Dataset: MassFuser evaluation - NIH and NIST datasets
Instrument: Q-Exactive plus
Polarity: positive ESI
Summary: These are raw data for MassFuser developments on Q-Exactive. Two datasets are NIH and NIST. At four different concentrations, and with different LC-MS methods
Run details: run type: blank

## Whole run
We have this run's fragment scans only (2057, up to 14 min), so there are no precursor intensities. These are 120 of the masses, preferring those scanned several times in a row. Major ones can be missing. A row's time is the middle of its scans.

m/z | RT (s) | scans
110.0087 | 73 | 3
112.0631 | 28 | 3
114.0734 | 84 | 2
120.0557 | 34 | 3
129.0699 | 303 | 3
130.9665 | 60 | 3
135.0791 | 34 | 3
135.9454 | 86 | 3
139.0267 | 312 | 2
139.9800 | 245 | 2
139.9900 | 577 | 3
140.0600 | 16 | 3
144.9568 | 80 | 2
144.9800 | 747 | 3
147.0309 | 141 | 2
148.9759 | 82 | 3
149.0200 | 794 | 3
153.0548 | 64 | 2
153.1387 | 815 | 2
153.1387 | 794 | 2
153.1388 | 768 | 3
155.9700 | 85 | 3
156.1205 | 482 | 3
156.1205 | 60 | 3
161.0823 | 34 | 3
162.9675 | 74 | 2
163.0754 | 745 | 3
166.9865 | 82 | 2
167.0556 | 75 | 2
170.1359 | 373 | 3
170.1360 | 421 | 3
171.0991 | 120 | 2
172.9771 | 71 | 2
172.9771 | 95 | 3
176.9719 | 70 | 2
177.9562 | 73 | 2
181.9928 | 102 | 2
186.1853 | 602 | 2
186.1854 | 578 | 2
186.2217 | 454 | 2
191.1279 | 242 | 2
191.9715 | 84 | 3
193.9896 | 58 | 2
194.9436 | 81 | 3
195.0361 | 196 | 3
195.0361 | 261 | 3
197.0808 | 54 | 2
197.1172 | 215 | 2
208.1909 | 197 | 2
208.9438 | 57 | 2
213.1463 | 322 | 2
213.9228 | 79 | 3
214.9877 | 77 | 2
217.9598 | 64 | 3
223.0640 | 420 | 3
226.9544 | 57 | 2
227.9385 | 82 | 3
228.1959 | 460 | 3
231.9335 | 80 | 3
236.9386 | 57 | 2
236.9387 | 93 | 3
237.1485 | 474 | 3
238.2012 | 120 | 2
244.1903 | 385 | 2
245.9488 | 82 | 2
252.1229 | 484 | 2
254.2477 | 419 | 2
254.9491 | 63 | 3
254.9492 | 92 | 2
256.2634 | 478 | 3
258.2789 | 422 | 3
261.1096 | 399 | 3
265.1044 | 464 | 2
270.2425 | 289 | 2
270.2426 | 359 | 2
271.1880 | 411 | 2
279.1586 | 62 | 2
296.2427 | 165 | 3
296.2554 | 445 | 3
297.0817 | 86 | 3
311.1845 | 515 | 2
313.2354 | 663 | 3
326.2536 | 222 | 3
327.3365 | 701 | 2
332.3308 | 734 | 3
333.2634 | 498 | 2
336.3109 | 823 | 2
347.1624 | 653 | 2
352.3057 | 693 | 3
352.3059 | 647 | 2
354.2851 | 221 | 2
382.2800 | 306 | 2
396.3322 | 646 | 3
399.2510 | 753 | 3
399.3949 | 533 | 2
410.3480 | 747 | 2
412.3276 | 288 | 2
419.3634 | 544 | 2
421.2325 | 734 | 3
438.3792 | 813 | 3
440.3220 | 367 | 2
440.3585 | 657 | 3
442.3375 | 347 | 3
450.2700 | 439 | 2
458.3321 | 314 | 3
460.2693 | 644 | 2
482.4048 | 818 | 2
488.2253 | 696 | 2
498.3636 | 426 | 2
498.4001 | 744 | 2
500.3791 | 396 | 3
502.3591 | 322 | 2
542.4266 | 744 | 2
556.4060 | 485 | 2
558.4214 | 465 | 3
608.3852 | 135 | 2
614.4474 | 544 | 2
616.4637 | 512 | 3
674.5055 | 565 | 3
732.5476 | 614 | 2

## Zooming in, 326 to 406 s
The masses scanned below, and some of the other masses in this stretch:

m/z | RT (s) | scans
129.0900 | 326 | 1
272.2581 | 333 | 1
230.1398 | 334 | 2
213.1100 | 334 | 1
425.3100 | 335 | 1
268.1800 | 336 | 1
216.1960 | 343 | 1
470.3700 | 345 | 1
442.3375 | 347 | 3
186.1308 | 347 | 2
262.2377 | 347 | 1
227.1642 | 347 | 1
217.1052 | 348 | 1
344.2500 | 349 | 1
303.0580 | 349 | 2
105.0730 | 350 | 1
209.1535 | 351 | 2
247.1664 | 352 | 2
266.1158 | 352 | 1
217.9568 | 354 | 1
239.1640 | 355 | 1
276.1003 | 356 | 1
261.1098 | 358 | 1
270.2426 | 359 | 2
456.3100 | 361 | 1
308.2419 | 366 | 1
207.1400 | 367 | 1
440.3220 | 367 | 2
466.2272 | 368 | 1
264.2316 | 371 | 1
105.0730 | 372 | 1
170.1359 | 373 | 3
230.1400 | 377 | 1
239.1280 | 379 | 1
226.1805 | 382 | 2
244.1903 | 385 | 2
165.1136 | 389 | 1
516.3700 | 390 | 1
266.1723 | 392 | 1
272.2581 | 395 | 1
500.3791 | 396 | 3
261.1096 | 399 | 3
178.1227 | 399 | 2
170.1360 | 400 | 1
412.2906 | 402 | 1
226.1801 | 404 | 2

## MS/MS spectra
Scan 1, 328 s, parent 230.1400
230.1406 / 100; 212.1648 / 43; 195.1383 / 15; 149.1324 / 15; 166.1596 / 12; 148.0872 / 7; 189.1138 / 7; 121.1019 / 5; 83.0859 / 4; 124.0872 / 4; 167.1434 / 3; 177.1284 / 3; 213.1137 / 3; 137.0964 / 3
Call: Best ion formula, uncertain: C12H16N5+.

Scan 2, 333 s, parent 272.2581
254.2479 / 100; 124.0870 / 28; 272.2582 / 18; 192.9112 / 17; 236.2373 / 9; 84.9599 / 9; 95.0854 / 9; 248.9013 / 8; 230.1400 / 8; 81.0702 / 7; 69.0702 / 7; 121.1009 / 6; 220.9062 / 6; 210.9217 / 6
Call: Ion formula C16H34NO2+; adduct and structure open.
Peaks:
  272.2582 C16H34NO2+ (precursor)
  254.2479 C16H32NO+ (loss of H2O)
  236.2373 C16H30N+ (loss of 2 H2O)
  121.1009 C9H13+
  95.0854 C7H11+
  81.0702 C6H9+
  69.0702 C5H9+

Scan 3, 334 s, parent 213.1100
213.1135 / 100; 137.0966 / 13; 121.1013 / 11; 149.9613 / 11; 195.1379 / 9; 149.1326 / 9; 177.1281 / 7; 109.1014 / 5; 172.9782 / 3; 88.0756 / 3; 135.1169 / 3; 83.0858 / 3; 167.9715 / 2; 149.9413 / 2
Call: Formula: undetermined. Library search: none.

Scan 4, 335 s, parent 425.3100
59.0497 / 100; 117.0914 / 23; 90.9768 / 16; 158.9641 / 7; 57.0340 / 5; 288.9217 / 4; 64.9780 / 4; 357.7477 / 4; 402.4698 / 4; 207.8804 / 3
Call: Best ion formula, uncertain: C21H45O8+. Another ion of the same compound would help confirm this.
Peaks:
  117.0914 C6H13O2+
  59.0497 C3H7O+
  57.0340 C3H5O+

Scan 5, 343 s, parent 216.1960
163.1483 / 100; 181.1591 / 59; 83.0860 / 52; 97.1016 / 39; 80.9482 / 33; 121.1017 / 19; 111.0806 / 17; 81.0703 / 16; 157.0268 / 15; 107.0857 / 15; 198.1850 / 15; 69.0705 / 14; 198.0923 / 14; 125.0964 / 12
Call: Ion formula C12H26NO2+; adduct and structure open.
Chance of each structure for C12H25NO2 [M+H]+:
  12-hydroxydodecanamide, NC(=O)CCCCCCCCCCCO 15%
  3-hydroxydodecanamide, CCCCCCCCCC(O)CC(N)=O 7%
  other 78%
Peaks:
  198.1850 C12H24NO+ (loss of H2O)
  181.1591 C12H21O+ (loss of H2O + NH3)
  163.1483 C12H19+ (loss of 2 H2O + NH3)
  121.1017 C9H13+
  111.0806 C7H11O+
  107.0857 C8H11+
  97.1016 C7H13+ (loss of C5H13NO2)
  83.0860 C6H11+ (loss of C6H15NO2)
  81.0703 C6H9+
  69.0705 C5H9+ (loss of C7H17NO2)

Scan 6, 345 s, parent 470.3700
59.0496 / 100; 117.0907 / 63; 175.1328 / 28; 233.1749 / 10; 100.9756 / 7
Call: Likely formula C23H48O8 ([M+NH4]+, ion C23H52NO8+).
Chance of each structure for C23H48O8 [M+NH4]+:
  CCOCC(C)OCC(C)OCC(C)OCC(C)OCC(C)OCC(C)OCC(C)O 19%
  CCOC(C)COC(C)COC(C)COC(C)COC(C)COC(C)COC(C)CO 18%
  other 63%
Peaks:
  233.1749 C12H25O4+
  175.1328 C9H19O3+
  117.0907 C6H13O2+
  59.0496 C3H7O+

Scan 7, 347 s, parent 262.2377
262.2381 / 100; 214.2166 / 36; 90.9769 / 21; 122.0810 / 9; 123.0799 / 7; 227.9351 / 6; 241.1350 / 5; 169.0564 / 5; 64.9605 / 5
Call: Best ion formula, uncertain: C14H32NO3+.
Peaks:
  262.2381 C14H32NO3+ (precursor)
  214.2166 C13H28NO+ (loss of CH4O2)
  123.0799 C8H11O+
  122.0810 C4H12NO3+ (loss of C10H20)

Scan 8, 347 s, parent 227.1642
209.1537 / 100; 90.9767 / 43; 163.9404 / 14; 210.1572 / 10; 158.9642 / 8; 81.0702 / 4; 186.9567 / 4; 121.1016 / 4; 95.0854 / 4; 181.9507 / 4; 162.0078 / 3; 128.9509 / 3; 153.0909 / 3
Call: Best ion formula, uncertain: C13H23O3+. This spectrum alone may not be enough to confirm it.
Peaks:
  209.1537 C13H21O2+ (loss of H2O)
  81.0702 C6H9+ (loss of C7H14O3)

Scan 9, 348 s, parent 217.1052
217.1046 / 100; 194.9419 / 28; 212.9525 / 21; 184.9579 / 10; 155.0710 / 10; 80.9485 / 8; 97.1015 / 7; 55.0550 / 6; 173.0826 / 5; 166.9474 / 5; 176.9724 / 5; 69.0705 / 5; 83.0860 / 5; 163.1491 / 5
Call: Formula: undetermined. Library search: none.

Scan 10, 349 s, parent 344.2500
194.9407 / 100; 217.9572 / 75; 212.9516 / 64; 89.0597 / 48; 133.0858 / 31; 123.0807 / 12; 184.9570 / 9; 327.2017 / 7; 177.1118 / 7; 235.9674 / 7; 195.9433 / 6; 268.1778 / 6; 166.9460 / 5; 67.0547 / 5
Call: Formula: undetermined. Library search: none.

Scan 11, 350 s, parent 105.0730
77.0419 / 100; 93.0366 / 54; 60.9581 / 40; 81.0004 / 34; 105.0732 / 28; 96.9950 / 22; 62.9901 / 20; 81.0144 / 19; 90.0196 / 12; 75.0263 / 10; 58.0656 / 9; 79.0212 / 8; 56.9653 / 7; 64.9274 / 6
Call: Best ion formula, uncertain: C5H13S+. Possibly formed in the source. Much of the strong signal is not assigned to this ion.

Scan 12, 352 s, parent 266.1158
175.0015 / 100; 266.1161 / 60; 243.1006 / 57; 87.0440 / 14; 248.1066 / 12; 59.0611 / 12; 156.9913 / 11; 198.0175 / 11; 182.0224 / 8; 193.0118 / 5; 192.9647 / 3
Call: Neutral losses: H2O to 248.1066. Formula: undetermined. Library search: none.

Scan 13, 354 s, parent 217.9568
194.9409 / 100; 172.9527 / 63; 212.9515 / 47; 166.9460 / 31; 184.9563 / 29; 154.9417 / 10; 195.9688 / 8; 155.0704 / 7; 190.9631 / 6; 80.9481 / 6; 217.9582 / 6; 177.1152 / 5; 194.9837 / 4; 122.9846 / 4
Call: Likely inorganic or metal-containing ion.

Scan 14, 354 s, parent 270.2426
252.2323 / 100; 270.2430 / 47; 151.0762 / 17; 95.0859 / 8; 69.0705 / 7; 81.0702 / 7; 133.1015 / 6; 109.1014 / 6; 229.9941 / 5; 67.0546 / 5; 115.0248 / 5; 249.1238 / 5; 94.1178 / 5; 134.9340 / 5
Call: Ion formula C16H32NO2+; adduct and structure open.
Peaks:
  270.2430 C16H32NO2+ (precursor)
  252.2323 C16H30NO+ (loss of H2O)
  133.1015 C10H13+
  109.1014 C8H13+ (loss of C8H19NO2)
  95.0859 C7H11+ (loss of C9H21NO2)
  81.0702 C6H9+ (loss of C10H23NO2)
  69.0705 C5H9+
  67.0546 C5H7+

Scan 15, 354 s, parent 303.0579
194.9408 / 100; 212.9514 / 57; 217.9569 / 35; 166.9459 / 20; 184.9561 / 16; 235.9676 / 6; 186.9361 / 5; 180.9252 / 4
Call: Likely inorganic or metal-containing ion.

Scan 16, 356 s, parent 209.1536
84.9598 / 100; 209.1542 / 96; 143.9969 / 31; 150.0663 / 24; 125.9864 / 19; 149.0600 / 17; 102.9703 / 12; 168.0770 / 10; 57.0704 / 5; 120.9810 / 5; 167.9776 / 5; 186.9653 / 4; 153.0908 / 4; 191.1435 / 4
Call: Best ion formula, uncertain: C13H21O2+. This spectrum alone may not be enough to confirm it. Much of the strong signal is not assigned to this ion.

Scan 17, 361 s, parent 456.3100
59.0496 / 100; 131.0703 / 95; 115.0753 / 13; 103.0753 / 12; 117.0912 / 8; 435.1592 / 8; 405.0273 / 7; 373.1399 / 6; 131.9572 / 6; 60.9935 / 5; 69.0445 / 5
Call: Ranked ion formulas (unconfirmed): C28H42NO4+, score 0.59; C21H47NO7P+, score 0.19. If right, neutral C28H41NO4, [M+H]+. If C28H42NO4+: fragment formulas: 131.0703 C6H11O3+, 117.0912 C6H13O2+, 115.0753 C6H11O2+, 103.0753 C5H11O2+, 59.0496 C3H7O+. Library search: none.

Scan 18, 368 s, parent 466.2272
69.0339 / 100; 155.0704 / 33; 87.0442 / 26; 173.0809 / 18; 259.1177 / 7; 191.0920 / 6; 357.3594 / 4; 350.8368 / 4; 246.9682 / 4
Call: [M+NH4]+ of C20H32O11; best candidate, uncertain: CC(O)CC(=O)OC(C)CC(=O)OC(C)CC(=O)OC(C)CC(=O)OC(C)CC(=O)O. Likely class: Carboxylic acids and derivatives.
Chance of each structure for C20H32O11 [M+NH4]+:
  CC(O)CC(=O)OC(C)CC(=O)OC(C)CC(=O)OC(C)CC(=O)OC(C)CC(=O)O 67%
  other 33%
Peaks:
  259.1177 C12H19O6+
  191.0920 C8H15O5+
  173.0809 C8H13O4+
  155.0704 C8H11O3+
  87.0442 C4H7O2+
  69.0339 C4H5O+

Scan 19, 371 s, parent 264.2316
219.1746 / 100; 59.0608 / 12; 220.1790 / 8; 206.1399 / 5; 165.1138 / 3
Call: Neutral losses: C2H7N to 219.1746. Ranked ion formulas (unconfirmed): C17H30NO+, score 0.22. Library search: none.

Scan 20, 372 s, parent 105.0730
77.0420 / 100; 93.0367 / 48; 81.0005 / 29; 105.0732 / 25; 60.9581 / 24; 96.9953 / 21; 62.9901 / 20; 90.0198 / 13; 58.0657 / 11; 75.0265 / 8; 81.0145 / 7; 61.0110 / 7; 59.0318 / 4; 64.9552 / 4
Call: Best ion formula, uncertain: C5H13S+. Possibly formed in the source. Much of the strong signal is not assigned to this ion.

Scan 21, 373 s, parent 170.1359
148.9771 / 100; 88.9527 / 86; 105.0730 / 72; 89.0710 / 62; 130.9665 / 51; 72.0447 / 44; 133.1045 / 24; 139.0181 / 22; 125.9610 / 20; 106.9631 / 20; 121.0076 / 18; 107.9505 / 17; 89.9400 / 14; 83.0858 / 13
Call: Formula: undetermined. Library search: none.

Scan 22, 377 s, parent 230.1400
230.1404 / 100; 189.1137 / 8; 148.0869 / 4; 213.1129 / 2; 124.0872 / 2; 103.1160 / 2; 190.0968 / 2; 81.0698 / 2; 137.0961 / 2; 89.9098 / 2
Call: Best ion formula, uncertain: C12H16N5+.
Peaks:
  230.1404 C12H16N5+ (precursor)
  213.1129 C12H13N4+ (loss of NH3)
  189.1137 C10H13N4+ (loss of C2H3N)
  148.0869 C8H10N3+ (loss of C4H6N2)
  124.0872 C6H10N3+ (loss of C6H6N2)
  81.0698 C6H9+ (loss of C6H7N5)

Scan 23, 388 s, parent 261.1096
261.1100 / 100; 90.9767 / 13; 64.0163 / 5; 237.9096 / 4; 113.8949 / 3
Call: Best ion formula, uncertain: C13H18NaO4+.

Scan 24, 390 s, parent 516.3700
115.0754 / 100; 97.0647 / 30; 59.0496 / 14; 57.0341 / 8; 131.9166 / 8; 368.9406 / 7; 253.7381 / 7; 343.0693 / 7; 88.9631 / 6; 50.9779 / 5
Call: Ranked ion formulas (unconfirmed): C31H50NO5+, score 0.26. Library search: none.

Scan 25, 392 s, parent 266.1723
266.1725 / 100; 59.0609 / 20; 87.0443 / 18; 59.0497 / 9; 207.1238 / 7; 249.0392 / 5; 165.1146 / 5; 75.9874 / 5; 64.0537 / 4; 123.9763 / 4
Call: Likely formula C13H25NO3 ([M+Na]+, ion C13H25NNaO3+). Likely class: Fatty Acyls. Another ion of the same compound would help confirm this.
Peaks:
  266.1725 C13H25NNaO3+ (precursor)
  165.1146 C10H15NO+•
  87.0443 C4H7O2+ (loss of C9H18NNaO)
  59.0497 C3H7O+

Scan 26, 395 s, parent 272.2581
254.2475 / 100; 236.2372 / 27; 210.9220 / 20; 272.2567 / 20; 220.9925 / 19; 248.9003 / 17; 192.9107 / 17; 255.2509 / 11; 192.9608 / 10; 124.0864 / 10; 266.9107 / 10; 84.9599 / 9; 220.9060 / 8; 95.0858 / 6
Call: Ion formula C16H34NO2+; adduct and structure open.
Peaks:
  272.2567 C16H34NO2+ (precursor)
  254.2475 C16H32NO+ (loss of H2O)
  236.2372 C16H30N+ (loss of 2 H2O)
  95.0858 C7H11+

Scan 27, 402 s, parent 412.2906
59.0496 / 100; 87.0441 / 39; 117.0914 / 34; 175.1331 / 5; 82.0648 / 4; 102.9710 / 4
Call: Best ion formula, uncertain: C19H42NO8+.
Chance of each structure for C19H38O8 [M+NH4]+:
  CC(COC(C)COC(C)COC(C)COC(C)COC(C)CO)OC=O (in silico) 10%
  CC(O)COC(C)COC(C)COC(C)COC(C)COC(C)COC=O (in silico) 6%
  other 84%
Peaks:
  175.1331 C9H19O3+
  117.0914 C6H13O2+
  87.0441 C4H7O2+
  59.0496 C3H7O+

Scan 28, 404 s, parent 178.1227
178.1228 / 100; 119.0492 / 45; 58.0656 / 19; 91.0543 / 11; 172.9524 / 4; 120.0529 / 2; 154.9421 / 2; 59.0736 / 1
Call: Ion formula C11H16NO+; adduct and structure open. Likely class: Benzene and substituted derivatives.
Chance of each structure for C11H16NO [M]+:
  (3-formylphenyl)methyl-trimethylazanium, C[N+](C)(C)Cc1cccc(C=O)c1 34%
  (2-formylphenyl)methyl-trimethylazanium, C[N+](C)(C)Cc1ccccc1C=O 27%
  trimethyl(phenacyl)azanium, C[N+](C)(C)CC(=O)c1ccccc1 16%
  (4-formylphenyl)methyl-trimethylazanium, C[N+](C)(C)Cc1ccc(C=O)cc1 4%
  other 19%
Peaks:
  178.1228 C11H16NO+ (precursor)
  119.0492 C8H7O+ (loss of C3H9N)
  91.0543 C7H7+ (loss of C4H9NO)
  58.0656 C3H8N+ (loss of C8H8O)

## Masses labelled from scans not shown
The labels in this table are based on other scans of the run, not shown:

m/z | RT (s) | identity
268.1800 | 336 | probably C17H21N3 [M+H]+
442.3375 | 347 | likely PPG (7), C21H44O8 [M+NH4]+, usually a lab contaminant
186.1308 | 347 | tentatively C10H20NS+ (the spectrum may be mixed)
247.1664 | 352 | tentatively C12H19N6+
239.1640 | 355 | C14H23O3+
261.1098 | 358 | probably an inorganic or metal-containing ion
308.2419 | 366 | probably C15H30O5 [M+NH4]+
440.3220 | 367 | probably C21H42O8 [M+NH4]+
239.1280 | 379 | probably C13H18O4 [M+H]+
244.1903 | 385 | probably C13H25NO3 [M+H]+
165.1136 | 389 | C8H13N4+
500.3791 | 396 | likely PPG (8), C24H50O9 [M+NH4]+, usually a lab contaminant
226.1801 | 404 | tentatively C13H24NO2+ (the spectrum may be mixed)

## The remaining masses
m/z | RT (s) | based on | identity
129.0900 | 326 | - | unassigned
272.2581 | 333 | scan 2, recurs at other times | C16H34NO2+ (perhaps background, or a peak's tail)
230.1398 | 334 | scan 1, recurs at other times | tentatively C12H16N5+ (perhaps background, or a peak's tail)
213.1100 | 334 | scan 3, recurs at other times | unassigned (perhaps background, or a peak's tail)
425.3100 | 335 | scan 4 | tentatively C21H45O8+
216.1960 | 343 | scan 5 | C12H26NO2+
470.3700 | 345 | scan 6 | probably C23H48O8 [M+NH4]+
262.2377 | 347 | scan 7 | tentatively C14H32NO3+
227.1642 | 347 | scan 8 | tentatively C13H23O3+
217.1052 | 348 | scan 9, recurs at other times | unassigned (perhaps background, or a peak's tail)
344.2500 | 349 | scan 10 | unassigned
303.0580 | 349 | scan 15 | probably an inorganic or metal-containing ion
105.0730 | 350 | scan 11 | tentatively C5H13S+ (the spectrum may be mixed)
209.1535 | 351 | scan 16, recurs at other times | tentatively C13H21O2+ (the spectrum may be mixed) (perhaps background, or a peak's tail)
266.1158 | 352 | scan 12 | unassigned
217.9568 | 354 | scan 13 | probably an inorganic or metal-containing ion
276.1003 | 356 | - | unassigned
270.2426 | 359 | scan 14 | C16H32NO2+
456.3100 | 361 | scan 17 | unassigned
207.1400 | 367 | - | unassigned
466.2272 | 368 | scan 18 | tentatively CC(O)CC(=O)OC(C)CC(=O)OC(C)CC(=O)OC(C)CC(=O)OC(C)CC(=O)O, C20H32O11 [M+NH4]+
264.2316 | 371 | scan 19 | unassigned
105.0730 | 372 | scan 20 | tentatively C5H13S+ (the spectrum may be mixed)
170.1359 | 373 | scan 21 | unassigned
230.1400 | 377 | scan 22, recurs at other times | tentatively C12H16N5+ (perhaps background, or a peak's tail)
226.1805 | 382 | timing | probably [M+H-H2O]+ of the molecule that gives 244.1903 (C13H25NO3)
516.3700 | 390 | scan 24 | unassigned
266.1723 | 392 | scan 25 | probably C13H25NO3 [M+Na]+
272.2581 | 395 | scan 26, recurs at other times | C16H34NO2+ (perhaps background, or a peak's tail)
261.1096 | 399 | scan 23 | tentatively C13H18NaO4+
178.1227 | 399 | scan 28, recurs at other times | C11H16NO+ (perhaps background, or a peak's tail)
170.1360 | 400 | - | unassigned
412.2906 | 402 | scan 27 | tentatively C19H42NO8+

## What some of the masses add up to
- At 385 s, 2 masses probably come from one molecule, C13H25NO3: 244.1903 [M+H]+ and 226.1805 [M+H-H2O]+.